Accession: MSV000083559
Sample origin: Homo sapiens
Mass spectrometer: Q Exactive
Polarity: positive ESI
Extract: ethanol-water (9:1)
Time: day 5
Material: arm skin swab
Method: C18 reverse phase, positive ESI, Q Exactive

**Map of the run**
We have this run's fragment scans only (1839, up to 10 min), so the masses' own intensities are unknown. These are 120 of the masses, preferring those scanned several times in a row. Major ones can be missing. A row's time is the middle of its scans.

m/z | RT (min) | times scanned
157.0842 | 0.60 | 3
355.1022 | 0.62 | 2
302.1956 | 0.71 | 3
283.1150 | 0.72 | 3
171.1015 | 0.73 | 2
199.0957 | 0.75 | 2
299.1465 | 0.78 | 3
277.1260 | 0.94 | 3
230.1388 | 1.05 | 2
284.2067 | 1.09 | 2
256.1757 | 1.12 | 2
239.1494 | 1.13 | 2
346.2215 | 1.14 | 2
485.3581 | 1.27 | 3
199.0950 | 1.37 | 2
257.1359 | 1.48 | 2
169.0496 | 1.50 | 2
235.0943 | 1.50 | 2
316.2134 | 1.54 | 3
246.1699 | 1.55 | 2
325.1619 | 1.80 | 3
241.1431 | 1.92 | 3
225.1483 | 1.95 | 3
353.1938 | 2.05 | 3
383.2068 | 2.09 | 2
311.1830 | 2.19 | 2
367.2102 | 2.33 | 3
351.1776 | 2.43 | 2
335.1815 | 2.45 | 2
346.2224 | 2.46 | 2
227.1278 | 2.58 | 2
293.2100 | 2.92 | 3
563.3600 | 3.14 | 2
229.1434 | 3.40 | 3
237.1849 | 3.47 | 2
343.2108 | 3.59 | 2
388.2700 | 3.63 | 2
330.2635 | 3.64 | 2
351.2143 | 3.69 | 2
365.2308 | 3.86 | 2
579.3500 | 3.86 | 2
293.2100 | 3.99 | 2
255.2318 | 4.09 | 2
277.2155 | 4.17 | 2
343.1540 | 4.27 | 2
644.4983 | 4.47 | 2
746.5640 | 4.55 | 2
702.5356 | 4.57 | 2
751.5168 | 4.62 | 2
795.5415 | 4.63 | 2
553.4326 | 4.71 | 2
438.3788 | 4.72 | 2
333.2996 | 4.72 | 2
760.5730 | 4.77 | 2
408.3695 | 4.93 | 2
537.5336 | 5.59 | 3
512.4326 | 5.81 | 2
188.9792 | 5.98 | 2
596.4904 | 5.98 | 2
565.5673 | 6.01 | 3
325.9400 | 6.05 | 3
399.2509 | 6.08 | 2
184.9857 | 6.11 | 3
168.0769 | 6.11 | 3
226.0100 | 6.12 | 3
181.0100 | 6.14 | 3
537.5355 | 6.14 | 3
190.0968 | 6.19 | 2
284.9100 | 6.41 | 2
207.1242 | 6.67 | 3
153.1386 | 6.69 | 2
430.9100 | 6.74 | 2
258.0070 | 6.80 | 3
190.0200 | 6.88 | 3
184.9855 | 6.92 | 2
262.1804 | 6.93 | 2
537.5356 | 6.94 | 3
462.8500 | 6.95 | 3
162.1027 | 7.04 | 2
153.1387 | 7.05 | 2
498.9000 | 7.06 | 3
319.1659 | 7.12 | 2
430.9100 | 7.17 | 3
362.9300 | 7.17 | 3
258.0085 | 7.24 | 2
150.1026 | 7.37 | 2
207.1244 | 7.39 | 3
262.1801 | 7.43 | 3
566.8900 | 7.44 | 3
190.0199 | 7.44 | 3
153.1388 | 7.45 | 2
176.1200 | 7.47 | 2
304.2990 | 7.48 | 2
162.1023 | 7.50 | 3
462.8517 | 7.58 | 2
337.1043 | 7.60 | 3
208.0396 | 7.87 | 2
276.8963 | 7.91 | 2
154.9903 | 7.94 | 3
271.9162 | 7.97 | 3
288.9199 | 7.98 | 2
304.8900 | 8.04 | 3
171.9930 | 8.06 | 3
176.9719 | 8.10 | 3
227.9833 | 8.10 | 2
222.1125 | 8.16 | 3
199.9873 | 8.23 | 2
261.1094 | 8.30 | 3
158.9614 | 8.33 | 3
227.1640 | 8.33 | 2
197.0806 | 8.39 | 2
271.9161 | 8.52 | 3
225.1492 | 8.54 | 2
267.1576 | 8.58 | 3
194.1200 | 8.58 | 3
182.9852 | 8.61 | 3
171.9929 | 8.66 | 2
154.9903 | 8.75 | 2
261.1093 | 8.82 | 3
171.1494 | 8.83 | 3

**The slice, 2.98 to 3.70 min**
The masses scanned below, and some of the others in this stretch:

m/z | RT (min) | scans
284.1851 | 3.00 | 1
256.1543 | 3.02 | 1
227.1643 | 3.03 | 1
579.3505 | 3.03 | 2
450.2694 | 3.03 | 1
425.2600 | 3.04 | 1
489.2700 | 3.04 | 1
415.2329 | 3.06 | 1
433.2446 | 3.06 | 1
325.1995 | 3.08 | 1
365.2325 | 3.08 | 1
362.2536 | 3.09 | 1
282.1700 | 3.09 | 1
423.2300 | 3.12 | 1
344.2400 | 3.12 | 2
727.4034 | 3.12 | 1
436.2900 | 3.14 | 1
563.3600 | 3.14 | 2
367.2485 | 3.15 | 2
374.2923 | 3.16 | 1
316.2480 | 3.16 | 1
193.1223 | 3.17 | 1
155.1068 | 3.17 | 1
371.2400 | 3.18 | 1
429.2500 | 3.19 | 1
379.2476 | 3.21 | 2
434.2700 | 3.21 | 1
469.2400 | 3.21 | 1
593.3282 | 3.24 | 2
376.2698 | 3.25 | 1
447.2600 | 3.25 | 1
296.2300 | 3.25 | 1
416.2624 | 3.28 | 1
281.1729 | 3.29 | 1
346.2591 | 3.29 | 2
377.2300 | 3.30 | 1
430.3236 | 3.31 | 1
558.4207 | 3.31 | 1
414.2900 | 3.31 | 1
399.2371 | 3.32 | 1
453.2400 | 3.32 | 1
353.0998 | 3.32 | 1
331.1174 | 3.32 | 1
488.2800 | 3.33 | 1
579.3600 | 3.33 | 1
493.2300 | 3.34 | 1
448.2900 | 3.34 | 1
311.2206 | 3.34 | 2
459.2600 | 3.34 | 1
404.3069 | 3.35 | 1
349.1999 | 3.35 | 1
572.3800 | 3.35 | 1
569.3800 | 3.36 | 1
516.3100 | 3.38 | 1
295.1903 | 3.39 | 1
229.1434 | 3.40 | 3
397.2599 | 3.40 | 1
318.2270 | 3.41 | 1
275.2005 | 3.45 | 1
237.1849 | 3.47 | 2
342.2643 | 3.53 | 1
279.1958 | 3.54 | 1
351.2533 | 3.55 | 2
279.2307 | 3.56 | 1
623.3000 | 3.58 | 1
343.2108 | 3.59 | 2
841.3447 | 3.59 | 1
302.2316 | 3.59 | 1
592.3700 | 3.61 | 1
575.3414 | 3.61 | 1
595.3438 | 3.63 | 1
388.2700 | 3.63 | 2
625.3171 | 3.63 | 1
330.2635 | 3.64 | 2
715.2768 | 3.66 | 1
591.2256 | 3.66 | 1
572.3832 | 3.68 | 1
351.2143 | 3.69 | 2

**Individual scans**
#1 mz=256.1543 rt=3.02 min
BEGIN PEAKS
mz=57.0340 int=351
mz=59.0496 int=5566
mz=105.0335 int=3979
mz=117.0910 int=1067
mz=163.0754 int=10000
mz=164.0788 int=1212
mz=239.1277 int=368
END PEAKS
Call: Composition C13H22NO4+; not identified further.
Fragment ions: 59.0496 = C3H7O+; 105.0335 = C7H5O+; 117.0910 = C6H13O2+; 163.0754 = C10H11O2+

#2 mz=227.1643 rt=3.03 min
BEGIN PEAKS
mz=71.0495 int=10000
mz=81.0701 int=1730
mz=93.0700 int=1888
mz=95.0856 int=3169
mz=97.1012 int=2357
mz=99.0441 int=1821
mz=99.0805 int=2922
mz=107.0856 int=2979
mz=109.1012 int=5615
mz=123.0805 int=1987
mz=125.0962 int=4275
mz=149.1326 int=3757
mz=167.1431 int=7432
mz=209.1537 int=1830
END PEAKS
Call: Composition C13H23O3+; not identified further.
Fragment ions: 71.0495 = C4H7O+; 81.0701 = C6H9+; 93.0700 = C7H9+; 95.0856 = C7H11+; 97.1012 = C7H13+; 99.0441 = C5H7O2+; 99.0805 = C6H11O+; 107.0856 = C8H11+; 109.1012 = C8H13+; 123.0805 = C8H11O+; 125.0962 = C8H13O+; 149.1326 = C11H17+ (loss of C2H6O3); 167.1431 = C11H19O+ (loss of C2H4O2); 209.1537 = C13H21O2+ (loss of H2O)

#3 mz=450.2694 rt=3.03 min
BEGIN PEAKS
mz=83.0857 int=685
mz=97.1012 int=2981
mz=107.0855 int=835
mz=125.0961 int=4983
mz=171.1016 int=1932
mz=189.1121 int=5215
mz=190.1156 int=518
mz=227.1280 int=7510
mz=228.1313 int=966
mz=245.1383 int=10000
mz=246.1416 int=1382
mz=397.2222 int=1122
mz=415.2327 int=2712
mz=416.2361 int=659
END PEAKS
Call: Ion formula probably C21H40NO9+.
Fragment ions: 83.0857 = C6H11+; 97.1012 = C7H13+; 107.0855 = C8H11+; 125.0961 = C8H13O+; 171.1016 = C9H15O3+; 189.1121 = C9H17O4+; 227.1280 = C12H19O4+; 245.1383 = C12H21O5+; 397.2222 = C21H33O7+ (loss of 2 H2O + NH3); 415.2327 = C21H35O8+ (loss of H2O + NH3)

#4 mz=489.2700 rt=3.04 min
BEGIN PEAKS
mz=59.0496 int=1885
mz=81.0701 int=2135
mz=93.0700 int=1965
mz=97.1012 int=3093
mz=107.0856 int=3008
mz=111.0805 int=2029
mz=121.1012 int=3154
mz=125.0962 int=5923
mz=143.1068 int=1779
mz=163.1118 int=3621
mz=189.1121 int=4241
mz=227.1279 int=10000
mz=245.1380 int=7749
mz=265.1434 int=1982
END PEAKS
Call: Composition C24H41O10+; not identified further.
Fragment ions: 59.0496 = C3H7O+; 81.0701 = C6H9+; 93.0700 = C7H9+; 97.1012 = C7H13+; 107.0856 = C8H11+; 111.0805 = C7H11O+; 121.1012 = C9H13+; 125.0962 = C8H13O+; 143.1068 = C8H15O2+; 163.1118 = C11H15O+; 189.1121 = C9H17O4+; 227.1279 = C12H19O4+; 245.1380 = C12H21O5+; 265.1434 = C15H21O4+

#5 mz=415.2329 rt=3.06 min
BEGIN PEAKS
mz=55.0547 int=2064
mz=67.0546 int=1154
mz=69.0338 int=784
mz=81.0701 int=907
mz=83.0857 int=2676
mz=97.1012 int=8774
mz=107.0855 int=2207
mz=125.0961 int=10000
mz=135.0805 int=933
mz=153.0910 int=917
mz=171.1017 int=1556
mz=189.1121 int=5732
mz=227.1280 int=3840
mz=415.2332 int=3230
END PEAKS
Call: Composition C21H35O8+; not identified further.
Fragment ions: 55.0547 = C4H7+; 67.0546 = C5H7+; 69.0338 = C4H5O+; 81.0701 = C6H9+; 83.0857 = C6H11+; 97.1012 = C7H13+; 107.0855 = C8H11+; 125.0961 = C8H13O+; 135.0805 = C9H11O+; 153.0910 = C9H13O2+; 171.1017 = C9H15O3+; 189.1121 = C9H17O4+; 227.1280 = C12H19O4+; 415.2332 = C21H35O8+ precursor

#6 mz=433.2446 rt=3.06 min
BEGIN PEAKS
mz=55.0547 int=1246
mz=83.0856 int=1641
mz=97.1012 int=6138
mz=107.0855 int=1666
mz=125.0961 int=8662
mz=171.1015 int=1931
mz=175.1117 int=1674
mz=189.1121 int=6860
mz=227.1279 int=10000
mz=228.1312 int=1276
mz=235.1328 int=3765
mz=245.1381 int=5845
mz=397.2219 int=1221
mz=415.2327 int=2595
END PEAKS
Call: Ion formula probably C21H37O9+.
Fragment ions: 55.0547 = C4H7+; 83.0856 = C6H11+; 97.1012 = C7H13+; 107.0855 = C8H11+; 125.0961 = C8H13O+; 171.1015 = C9H15O3+; 175.1117 = C12H15O+; 189.1121 = C9H17O4+; 227.1279 = C12H19O4+; 235.1328 = C14H19O3+; 245.1381 = C12H21O5+; 397.2219 = C21H33O7+ (loss of 2 H2O); 415.2327 = C21H35O8+ (loss of H2O)

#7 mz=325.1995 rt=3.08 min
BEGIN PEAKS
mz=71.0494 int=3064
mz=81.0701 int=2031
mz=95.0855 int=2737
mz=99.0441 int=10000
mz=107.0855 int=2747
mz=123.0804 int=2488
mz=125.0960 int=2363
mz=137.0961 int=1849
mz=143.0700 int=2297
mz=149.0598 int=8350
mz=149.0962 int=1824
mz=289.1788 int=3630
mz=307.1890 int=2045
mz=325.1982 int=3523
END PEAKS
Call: C18H29O5+; most likely C18H28O5 as [M+H]+. No structure assigned. Likely class: Benzene and substituted derivatives.
Fragment ions: 71.0494 = C4H7O+; 81.0701 = C6H9+; 95.0855 = C7H11+; 99.0441 = C5H7O2+; 107.0855 = C8H11+; 123.0804 = C8H11O+; 125.0960 = C8H13O+; 137.0961 = C9H13O+; 143.0700 = C7H11O3+; 149.0598 = C9H9O2+; 149.0962 = C10H13O+; 289.1788 = C18H25O3+ (loss of 2 H2O); 307.1890 = C18H27O4+ (loss of H2O); 325.1982 = C18H29O5+ precursor
Structure candidates for C18H28O5 [M+H]+, most likely first: 2-[2-[2-(2-methylbutoxy)ethoxy]ethoxy]ethyl benzoate, CCC(C)COCCOCCOCCOC(=O)c1ccccc1 (0.10); 2-[2-(2-pentoxyethoxy)ethoxy]ethyl benzoate, CCCCCOCCOCCOCCOC(=O)c1ccccc1 (0.04); other (0.86)

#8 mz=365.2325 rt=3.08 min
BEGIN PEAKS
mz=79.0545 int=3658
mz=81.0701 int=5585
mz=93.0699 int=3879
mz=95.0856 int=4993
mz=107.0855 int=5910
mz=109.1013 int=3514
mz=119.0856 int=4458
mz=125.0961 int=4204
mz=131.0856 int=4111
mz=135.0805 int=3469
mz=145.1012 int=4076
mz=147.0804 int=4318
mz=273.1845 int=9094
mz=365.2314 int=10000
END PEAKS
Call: Composition C21H33O5+; not identified further.
Fragment ions: 79.0545 = C6H7+; 81.0701 = C6H9+; 93.0699 = C7H9+; 95.0856 = C7H11+; 107.0855 = C8H11+; 109.1013 = C8H13+; 119.0856 = C9H11+; 125.0961 = C8H13O+; 131.0856 = C10H11+; 135.0805 = C9H11O+; 145.1012 = C11H13+; 147.0804 = C10H11O+; 273.1845 = C18H25O2+ (loss of C3H8O3); 365.2314 = C21H33O5+ precursor

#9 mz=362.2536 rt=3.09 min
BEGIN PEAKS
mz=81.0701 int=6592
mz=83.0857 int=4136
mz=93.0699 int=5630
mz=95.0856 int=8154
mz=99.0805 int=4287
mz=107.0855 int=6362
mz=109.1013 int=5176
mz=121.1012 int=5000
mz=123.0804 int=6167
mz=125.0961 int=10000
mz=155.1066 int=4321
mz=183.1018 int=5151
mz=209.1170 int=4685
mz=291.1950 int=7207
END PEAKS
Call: C18H36NO6+; most likely C18H32O6 as [M+NH4]+. No structure assigned.
Fragment ions: 81.0701 = C6H9+; 83.0857 = C6H11+; 93.0699 = C7H9+; 95.0856 = C7H11+; 99.0805 = C6H11O+; 107.0855 = C8H11+; 109.1013 = C8H13+; 121.1012 = C9H13+; 123.0804 = C8H11O+; 125.0961 = C8H13O+; 155.1066 = C9H15O2+; 183.1018 = C10H15O3+; 291.1950 = C18H27O3+

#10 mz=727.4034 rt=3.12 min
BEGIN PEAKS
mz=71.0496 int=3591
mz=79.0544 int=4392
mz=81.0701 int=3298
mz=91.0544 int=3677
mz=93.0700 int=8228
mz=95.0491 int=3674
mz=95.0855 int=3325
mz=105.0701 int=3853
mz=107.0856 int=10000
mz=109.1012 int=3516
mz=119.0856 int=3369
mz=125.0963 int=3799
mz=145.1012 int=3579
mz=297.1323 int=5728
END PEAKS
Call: Comes out with scan 9, and the two masses fit one molecule, C18H32O6, as [M+NH4]+ there and [2M+K]+ here. Going by this scan only: Small ions: 145.1012 C11H13+, 119.0856 C9H11+, 109.1012 C8H13+, 107.0856 C8H11+, 105.0701 C8H9+, 95.0855 C7H11+, 93.0700 C7H9+, 91.0544 C7H7+, 81.0701 C6H9+, 79.0544 C6H7+, 71.0496 C4H7O+. Often a marker: 91.0544 (benzyl or tropylium); isomers are possible. Tentative formulas, best first: C41H59O11+ 0.23.

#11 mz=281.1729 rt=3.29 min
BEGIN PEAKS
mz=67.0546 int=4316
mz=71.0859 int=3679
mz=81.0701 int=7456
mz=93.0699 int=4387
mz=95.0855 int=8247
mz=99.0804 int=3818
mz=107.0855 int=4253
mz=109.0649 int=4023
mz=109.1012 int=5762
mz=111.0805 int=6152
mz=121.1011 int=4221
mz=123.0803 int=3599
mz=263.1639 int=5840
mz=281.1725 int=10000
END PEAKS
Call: Tentative formulas, best first: C16H25O4+ 0.83. Top candidate: [M+H]+ of C16H24O4. Under C16H25O4+: fragment formulas: 263.1639 C16H23O3+, 123.0803 C8H11O+, 121.1011 C9H13+, 111.0805 C7H11O+, 109.1012 C8H13+, 109.0649 C7H9O+, 107.0855 C8H11+, 99.0804 C6H11O+, 95.0855 C7H11+, 93.0699 C7H9+, 81.0701 C6H9+, 71.0859 C5H11+, 67.0546 C5H7+.

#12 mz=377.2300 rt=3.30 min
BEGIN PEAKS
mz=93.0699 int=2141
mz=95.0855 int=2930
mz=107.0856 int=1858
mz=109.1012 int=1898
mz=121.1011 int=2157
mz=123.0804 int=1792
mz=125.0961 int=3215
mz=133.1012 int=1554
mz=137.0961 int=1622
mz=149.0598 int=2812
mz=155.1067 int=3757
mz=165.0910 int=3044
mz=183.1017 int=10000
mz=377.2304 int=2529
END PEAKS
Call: Ion formula probably C20H34NaO5+. A better scan would help confirm this.
Fragment ions: 93.0699 = C7H9+; 95.0855 = C7H11+; 107.0856 = C8H11+; 109.1012 = C8H13+; 121.1011 = C9H13+; 123.0804 = C8H11O+; 125.0961 = C8H13O+; 133.1012 = C10H13+; 137.0961 = C9H13O+; 149.0598 = C9H9O2+; 155.1067 = C9H15O2+; 165.0910 = C10H13O2+; 183.1017 = C10H15O3+; 377.2304 = C20H34NaO5+ precursor

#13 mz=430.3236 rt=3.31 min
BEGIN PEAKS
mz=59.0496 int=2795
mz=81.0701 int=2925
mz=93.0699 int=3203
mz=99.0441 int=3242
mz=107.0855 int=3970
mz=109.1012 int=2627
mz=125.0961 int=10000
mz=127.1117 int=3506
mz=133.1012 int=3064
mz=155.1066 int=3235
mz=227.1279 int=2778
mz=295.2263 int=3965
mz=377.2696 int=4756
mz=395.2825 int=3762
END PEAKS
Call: Small ions: 133.1012 C10H13+, 109.1012 C8H13+, 107.0855 C8H11+, 93.0699 C7H9+, 81.0701 C6H9+, 59.0496 C3H7O+.

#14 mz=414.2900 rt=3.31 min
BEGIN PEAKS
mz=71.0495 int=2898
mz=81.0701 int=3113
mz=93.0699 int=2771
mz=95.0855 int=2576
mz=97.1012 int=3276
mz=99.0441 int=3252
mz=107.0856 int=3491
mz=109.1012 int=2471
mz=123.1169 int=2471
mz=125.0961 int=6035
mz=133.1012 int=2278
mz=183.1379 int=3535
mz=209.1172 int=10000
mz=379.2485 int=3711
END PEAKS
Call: Small ions: 133.1012 C10H13+, 123.1169 C9H15+, 109.1012 C8H13+, 107.0856 C8H11+, 97.1012 C7H13+, 95.0855 C7H11+, 93.0699 C7H9+, 81.0701 C6H9+, 71.0495 C4H7O+.

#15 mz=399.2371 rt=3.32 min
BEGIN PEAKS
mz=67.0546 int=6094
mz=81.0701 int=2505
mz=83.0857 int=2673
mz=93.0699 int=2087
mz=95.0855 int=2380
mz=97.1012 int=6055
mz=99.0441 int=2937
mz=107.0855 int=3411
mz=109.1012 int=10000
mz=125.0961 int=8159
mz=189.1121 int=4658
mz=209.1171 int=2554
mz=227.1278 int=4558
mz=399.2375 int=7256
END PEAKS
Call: Ion formula probably C21H35O7+. A better scan would help confirm this.
Fragment ions: 67.0546 = C5H7+; 81.0701 = C6H9+; 83.0857 = C6H11+; 93.0699 = C7H9+; 95.0855 = C7H11+; 97.1012 = C7H13+; 99.0441 = C5H7O2+; 107.0855 = C8H11+; 109.1012 = C8H13+; 125.0961 = C8H13O+; 189.1121 = C9H17O4+; 209.1171 = C12H17O3+; 227.1278 = C12H19O4+; 399.2375 = C21H35O7+ precursor

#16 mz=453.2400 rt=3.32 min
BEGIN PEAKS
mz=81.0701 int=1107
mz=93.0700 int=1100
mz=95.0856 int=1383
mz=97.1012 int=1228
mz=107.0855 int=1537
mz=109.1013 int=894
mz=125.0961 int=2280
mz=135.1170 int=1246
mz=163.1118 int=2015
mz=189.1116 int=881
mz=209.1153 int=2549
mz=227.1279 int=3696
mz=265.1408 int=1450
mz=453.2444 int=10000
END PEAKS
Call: Small ions: 135.1170 C10H15+, 109.1013 C8H13+, 107.0855 C8H11+, 97.1012 C7H13+, 95.0856 C7H11+, 93.0700 C7H9+, 81.0701 C6H9+.

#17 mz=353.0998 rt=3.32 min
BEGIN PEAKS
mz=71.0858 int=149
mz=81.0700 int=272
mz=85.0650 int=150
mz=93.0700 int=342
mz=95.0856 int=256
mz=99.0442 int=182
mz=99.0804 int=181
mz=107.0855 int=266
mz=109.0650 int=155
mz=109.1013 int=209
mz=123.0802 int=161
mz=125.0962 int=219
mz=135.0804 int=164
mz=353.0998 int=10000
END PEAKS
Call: Ion formula probably C18H18NaO6+.
Fragment ions: 71.0858 = C5H11+; 81.0700 = C6H9+; 85.0650 = C5H9O+; 93.0700 = C7H9+; 95.0856 = C7H11+; 99.0442 = C5H7O2+; 99.0804 = C6H11O+; 107.0855 = C8H11+; 109.0650 = C7H9O+; 109.1013 = C8H13+; 123.0802 = C8H11O+; 125.0962 = C8H13O+; 135.0804 = C9H11O+; 353.0998 = C18H18NaO6+ precursor

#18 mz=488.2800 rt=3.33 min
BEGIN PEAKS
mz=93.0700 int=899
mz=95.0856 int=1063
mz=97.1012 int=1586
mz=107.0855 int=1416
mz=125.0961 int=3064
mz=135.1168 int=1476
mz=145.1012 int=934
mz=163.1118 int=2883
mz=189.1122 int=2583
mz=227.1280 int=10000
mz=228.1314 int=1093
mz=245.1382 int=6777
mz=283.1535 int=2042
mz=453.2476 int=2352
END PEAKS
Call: Small ions: 145.1012 C11H13+, 135.1168 C10H15+, 107.0855 C8H11+, 97.1012 C7H13+, 95.0856 C7H11+, 93.0700 C7H9+.

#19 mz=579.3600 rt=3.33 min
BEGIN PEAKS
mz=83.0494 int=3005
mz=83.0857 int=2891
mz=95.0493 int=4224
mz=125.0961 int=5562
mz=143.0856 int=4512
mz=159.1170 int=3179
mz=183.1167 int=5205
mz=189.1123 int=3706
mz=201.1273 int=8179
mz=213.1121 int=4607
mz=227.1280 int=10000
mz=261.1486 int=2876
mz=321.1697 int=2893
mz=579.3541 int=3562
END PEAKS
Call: Small ions: 159.1170 C12H15+, 143.0856 C11H11+, 83.0857 C6H11+.

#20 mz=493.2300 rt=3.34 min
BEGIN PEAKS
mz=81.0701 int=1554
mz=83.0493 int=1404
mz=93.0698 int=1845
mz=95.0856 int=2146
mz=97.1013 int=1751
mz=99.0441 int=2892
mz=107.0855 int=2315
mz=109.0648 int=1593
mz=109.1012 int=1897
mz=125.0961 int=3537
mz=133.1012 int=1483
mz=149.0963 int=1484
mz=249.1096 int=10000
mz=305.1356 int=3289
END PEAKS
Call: Small ions: 133.1012 C10H13+, 109.1012 C8H13+, 107.0855 C8H11+, 97.1013 C7H13+, 95.0856 C7H11+, 93.0698 C7H9+, 81.0701 C6H9+. Tentative formulas, best first: C21H38N2O9P+ 0.09.

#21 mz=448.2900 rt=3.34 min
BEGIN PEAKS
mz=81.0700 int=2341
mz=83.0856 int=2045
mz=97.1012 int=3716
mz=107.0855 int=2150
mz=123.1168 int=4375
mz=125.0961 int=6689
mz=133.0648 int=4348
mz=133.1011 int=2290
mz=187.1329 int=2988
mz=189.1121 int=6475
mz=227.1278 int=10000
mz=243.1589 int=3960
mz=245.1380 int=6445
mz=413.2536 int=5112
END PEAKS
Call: Ion formula probably C22H42NO8+.
Fragment ions: 81.0700 = C6H9+; 83.0856 = C6H11+; 97.1012 = C7H13+; 107.0855 = C8H11+; 123.1168 = C9H15+; 125.0961 = C8H13O+; 133.0648 = C9H9O+; 133.1011 = C10H13+; 187.1329 = C10H19O3+; 189.1121 = C9H17O4+; 227.1278 = C12H19O4+; 243.1589 = C13H23O4+; 245.1380 = C12H21O5+; 413.2536 = C22H37O7+ (loss of H2O + NH3)

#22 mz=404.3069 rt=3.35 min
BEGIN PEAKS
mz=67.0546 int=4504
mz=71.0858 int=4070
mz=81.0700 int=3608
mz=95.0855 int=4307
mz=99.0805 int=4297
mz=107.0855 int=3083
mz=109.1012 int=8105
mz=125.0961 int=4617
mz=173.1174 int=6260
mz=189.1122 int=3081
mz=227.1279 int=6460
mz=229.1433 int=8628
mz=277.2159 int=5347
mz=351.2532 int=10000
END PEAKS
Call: Small ions: 109.1012 C8H13+, 107.0855 C8H11+, 95.0855 C7H11+, 81.0700 C6H9+, 71.0858 C5H11+, 67.0546 C5H7+.

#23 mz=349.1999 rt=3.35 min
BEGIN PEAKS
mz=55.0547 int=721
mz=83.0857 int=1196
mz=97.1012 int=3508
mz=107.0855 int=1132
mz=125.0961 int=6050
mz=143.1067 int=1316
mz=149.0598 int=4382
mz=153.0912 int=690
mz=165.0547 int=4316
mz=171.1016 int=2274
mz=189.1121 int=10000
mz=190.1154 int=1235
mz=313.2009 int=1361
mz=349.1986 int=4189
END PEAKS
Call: Ion formula probably C20H29O5+. A better scan would help confirm this.
Fragment ions: 55.0547 = C4H7+; 83.0857 = C6H11+; 97.1012 = C7H13+; 107.0855 = C8H11+; 125.0961 = C8H13O+; 143.1067 = C8H15O2+; 149.0598 = C9H9O2+; 153.0912 = C9H13O2+; 165.0547 = C9H9O3+; 171.1016 = C9H15O3+; 189.1121 = C9H17O4+; 349.1986 = C20H29O5+ precursor

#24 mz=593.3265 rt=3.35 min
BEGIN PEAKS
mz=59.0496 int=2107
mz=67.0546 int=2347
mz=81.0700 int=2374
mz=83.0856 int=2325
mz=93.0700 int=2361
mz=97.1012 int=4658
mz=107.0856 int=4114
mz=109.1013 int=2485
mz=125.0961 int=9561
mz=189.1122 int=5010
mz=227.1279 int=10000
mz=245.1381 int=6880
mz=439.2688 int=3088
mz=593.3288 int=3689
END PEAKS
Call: Small ions: 109.1013 C8H13+, 107.0856 C8H11+, 97.1012 C7H13+, 93.0700 C7H9+, 83.0856 C6H11+, 81.0700 C6H9+, 67.0546 C5H7+, 59.0496 C3H7O+. Tentative formulas, best first: C30H50NaO10+ 0.08.

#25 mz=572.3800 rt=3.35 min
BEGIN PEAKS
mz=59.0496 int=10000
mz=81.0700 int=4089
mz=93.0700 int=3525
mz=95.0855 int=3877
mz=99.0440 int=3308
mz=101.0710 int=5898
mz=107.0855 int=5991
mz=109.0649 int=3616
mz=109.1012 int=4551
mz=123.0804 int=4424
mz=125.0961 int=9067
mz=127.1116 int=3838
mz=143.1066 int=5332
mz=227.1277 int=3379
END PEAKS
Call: Small ions: 109.1012 C8H13+, 107.0855 C8H11+, 101.0710 C4H9N2O+, 95.0855 C7H11+, 93.0700 C7H9+, 81.0700 C6H9+, 59.0496 C3H7O+. Tentative formulas, best first: C30H54NO9+ 0.48.

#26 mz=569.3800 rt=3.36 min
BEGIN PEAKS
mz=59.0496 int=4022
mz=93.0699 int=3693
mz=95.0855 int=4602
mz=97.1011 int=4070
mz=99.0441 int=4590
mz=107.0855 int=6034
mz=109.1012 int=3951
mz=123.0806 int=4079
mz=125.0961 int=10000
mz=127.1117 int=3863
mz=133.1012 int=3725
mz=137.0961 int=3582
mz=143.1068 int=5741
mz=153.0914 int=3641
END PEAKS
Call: Small ions: 133.1012 C10H13+, 109.1012 C8H13+, 107.0855 C8H11+, 97.1011 C7H13+, 95.0855 C7H11+, 93.0699 C7H9+, 59.0496 C3H7O+. Tentative formulas, best first: C28H58O9P+ 0.15; C30H53N2O8+ 0.15.

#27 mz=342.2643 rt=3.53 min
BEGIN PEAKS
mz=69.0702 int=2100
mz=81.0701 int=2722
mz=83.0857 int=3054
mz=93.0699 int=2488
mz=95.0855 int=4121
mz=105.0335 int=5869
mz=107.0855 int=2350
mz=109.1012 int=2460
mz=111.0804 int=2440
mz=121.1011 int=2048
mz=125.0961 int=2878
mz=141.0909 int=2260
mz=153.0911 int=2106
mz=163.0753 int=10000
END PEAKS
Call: Composition C19H36NO4+; not identified further.
Fragment ions: 69.0702 = C5H9+; 81.0701 = C6H9+; 83.0857 = C6H11+; 93.0699 = C7H9+; 95.0855 = C7H11+; 105.0335 = C7H5O+; 107.0855 = C8H11+; 109.1012 = C8H13+; 111.0804 = C7H11O+; 121.1011 = C9H13+; 125.0961 = C8H13O+; 141.0909 = C8H13O2+; 153.0911 = C9H13O2+; 163.0753 = C10H11O2+

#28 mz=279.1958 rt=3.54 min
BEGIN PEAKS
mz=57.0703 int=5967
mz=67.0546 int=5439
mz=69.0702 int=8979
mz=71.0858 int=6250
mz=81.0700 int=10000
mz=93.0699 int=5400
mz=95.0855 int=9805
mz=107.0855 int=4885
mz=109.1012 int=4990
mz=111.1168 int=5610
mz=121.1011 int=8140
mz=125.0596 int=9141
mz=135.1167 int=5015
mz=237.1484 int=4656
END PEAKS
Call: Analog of FA 18:4; mass difference +1.9793, +O -CH2. (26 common, 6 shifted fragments) Likely C17H26O3, observed as [M+H]+. The link is tentative.
Fragment ions: 57.0703 = C4H9+; 67.0546 = C5H7+; 69.0702 = C5H9+; 71.0858 = C5H11+; 81.0700 = C6H9+; 93.0699 = C7H9+; 95.0855 = C7H11+; 107.0855 = C8H11+; 109.1012 = C8H13+; 121.1011 = C9H13+; 125.0596 = C7H9O2+; 135.1167 = C10H15+; 237.1484 = C14H21O3+ (loss of C3H6)

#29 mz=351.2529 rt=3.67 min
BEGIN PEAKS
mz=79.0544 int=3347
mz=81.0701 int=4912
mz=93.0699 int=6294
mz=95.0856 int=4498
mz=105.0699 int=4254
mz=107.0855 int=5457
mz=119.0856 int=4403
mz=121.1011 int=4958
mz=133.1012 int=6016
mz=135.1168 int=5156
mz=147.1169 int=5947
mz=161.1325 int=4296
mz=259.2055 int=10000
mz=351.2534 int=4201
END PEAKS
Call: C21H35O4+; most likely C21H34O4 as [M+H]+. No structure assigned.
Fragment ions: 79.0544 = C6H7+; 81.0701 = C6H9+; 93.0699 = C7H9+; 95.0856 = C7H11+; 105.0699 = C8H9+; 107.0855 = C8H11+; 119.0856 = C9H11+; 121.1011 = C9H13+; 133.1012 = C10H13+; 135.1168 = C10H15+; 147.1169 = C11H15+; 161.1325 = C12H17+; 259.2055 = C18H27O+ (loss of C3H8O3); 351.2534 = C21H35O4+ precursor

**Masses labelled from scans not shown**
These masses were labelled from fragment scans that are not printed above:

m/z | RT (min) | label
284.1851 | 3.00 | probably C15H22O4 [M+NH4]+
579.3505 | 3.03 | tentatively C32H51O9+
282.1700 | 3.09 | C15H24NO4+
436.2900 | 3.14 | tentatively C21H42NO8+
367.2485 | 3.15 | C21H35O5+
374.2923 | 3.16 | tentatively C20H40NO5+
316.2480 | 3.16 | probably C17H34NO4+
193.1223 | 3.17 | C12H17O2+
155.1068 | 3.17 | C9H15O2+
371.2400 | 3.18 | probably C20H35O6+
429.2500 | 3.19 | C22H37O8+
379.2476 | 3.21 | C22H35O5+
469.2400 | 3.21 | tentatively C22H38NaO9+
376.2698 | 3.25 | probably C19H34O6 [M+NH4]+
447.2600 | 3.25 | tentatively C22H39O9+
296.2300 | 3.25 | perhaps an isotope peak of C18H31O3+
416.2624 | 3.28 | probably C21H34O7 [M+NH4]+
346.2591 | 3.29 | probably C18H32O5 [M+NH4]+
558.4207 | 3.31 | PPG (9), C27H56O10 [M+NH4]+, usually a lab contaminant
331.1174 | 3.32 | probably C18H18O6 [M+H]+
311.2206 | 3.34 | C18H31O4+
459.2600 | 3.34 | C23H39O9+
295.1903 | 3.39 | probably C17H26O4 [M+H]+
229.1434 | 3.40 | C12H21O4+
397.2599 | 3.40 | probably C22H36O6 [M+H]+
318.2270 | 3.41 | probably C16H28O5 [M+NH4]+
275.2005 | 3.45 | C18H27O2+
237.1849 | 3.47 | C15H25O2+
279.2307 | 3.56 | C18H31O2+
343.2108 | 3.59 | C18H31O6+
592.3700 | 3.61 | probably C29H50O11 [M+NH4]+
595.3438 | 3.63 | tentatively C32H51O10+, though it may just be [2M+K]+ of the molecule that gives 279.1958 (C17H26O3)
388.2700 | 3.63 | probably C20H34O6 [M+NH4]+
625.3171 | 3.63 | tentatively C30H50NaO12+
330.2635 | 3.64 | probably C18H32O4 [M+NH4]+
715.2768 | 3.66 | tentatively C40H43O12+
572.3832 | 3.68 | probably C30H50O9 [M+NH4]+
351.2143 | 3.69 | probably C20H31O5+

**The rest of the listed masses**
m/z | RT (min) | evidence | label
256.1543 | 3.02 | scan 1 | C13H22NO4+
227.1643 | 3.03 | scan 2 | C13H23O3+
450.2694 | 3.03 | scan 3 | tentatively C21H40NO9+
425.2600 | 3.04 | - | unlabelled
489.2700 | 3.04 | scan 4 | C24H41O10+
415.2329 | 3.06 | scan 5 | C21H35O8+
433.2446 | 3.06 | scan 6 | tentatively C21H37O9+
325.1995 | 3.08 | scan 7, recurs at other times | probably C18H28O5 [M+H]+ (perhaps background, or a peak's tail)
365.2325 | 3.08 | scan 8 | C21H33O5+
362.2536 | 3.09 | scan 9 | probably C18H32O6 [M+NH4]+
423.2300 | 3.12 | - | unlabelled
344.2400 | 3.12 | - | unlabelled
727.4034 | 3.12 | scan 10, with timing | probably [2M+K]+ of the molecule that gives 362.2536 (C18H32O6)
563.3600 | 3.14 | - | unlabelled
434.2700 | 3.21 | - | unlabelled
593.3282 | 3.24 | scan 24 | unlabelled
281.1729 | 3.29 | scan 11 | unlabelled
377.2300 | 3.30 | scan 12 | tentatively C20H34NaO5+
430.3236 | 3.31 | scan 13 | unlabelled
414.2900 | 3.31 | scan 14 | unlabelled
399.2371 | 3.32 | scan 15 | tentatively C21H35O7+
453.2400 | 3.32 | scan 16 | unlabelled
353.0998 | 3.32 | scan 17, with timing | probably [M+Na]+ of the molecule that gives 331.1174 (C18H18O6)
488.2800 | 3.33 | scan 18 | unlabelled
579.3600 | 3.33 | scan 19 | unlabelled
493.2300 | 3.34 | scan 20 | unlabelled
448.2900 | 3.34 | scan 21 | tentatively C22H42NO8+
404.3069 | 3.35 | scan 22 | unlabelled
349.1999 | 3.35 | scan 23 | tentatively C20H29O5+
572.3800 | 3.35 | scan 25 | unlabelled
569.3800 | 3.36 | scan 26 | unlabelled
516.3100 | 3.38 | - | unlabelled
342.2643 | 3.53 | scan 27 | C19H36NO4+
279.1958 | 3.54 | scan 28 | probably C17H26O3 [M+H]+
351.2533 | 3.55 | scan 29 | probably C21H34O4 [M+H]+
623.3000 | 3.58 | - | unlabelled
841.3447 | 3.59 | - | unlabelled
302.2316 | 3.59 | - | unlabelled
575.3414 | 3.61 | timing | probably [M+H]+ of the molecule that gives 592.3700 (C29H50O11)
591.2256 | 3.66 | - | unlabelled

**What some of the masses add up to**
- At 3.09 min, 2 masses probably come from one molecule, C18H32O6: 362.2536 [M+NH4]+ and 727.4034 [2M+K]+.
- At 3.32 min, 2 masses probably come from one molecule, C18H18O6: 331.1174 [M+H]+ and 353.0998 [M+Na]+.
- At 3.61 min, 2 masses probably come from one molecule, C29H50O11: 592.3700 [M+NH4]+ and 575.3414 [M+H]+.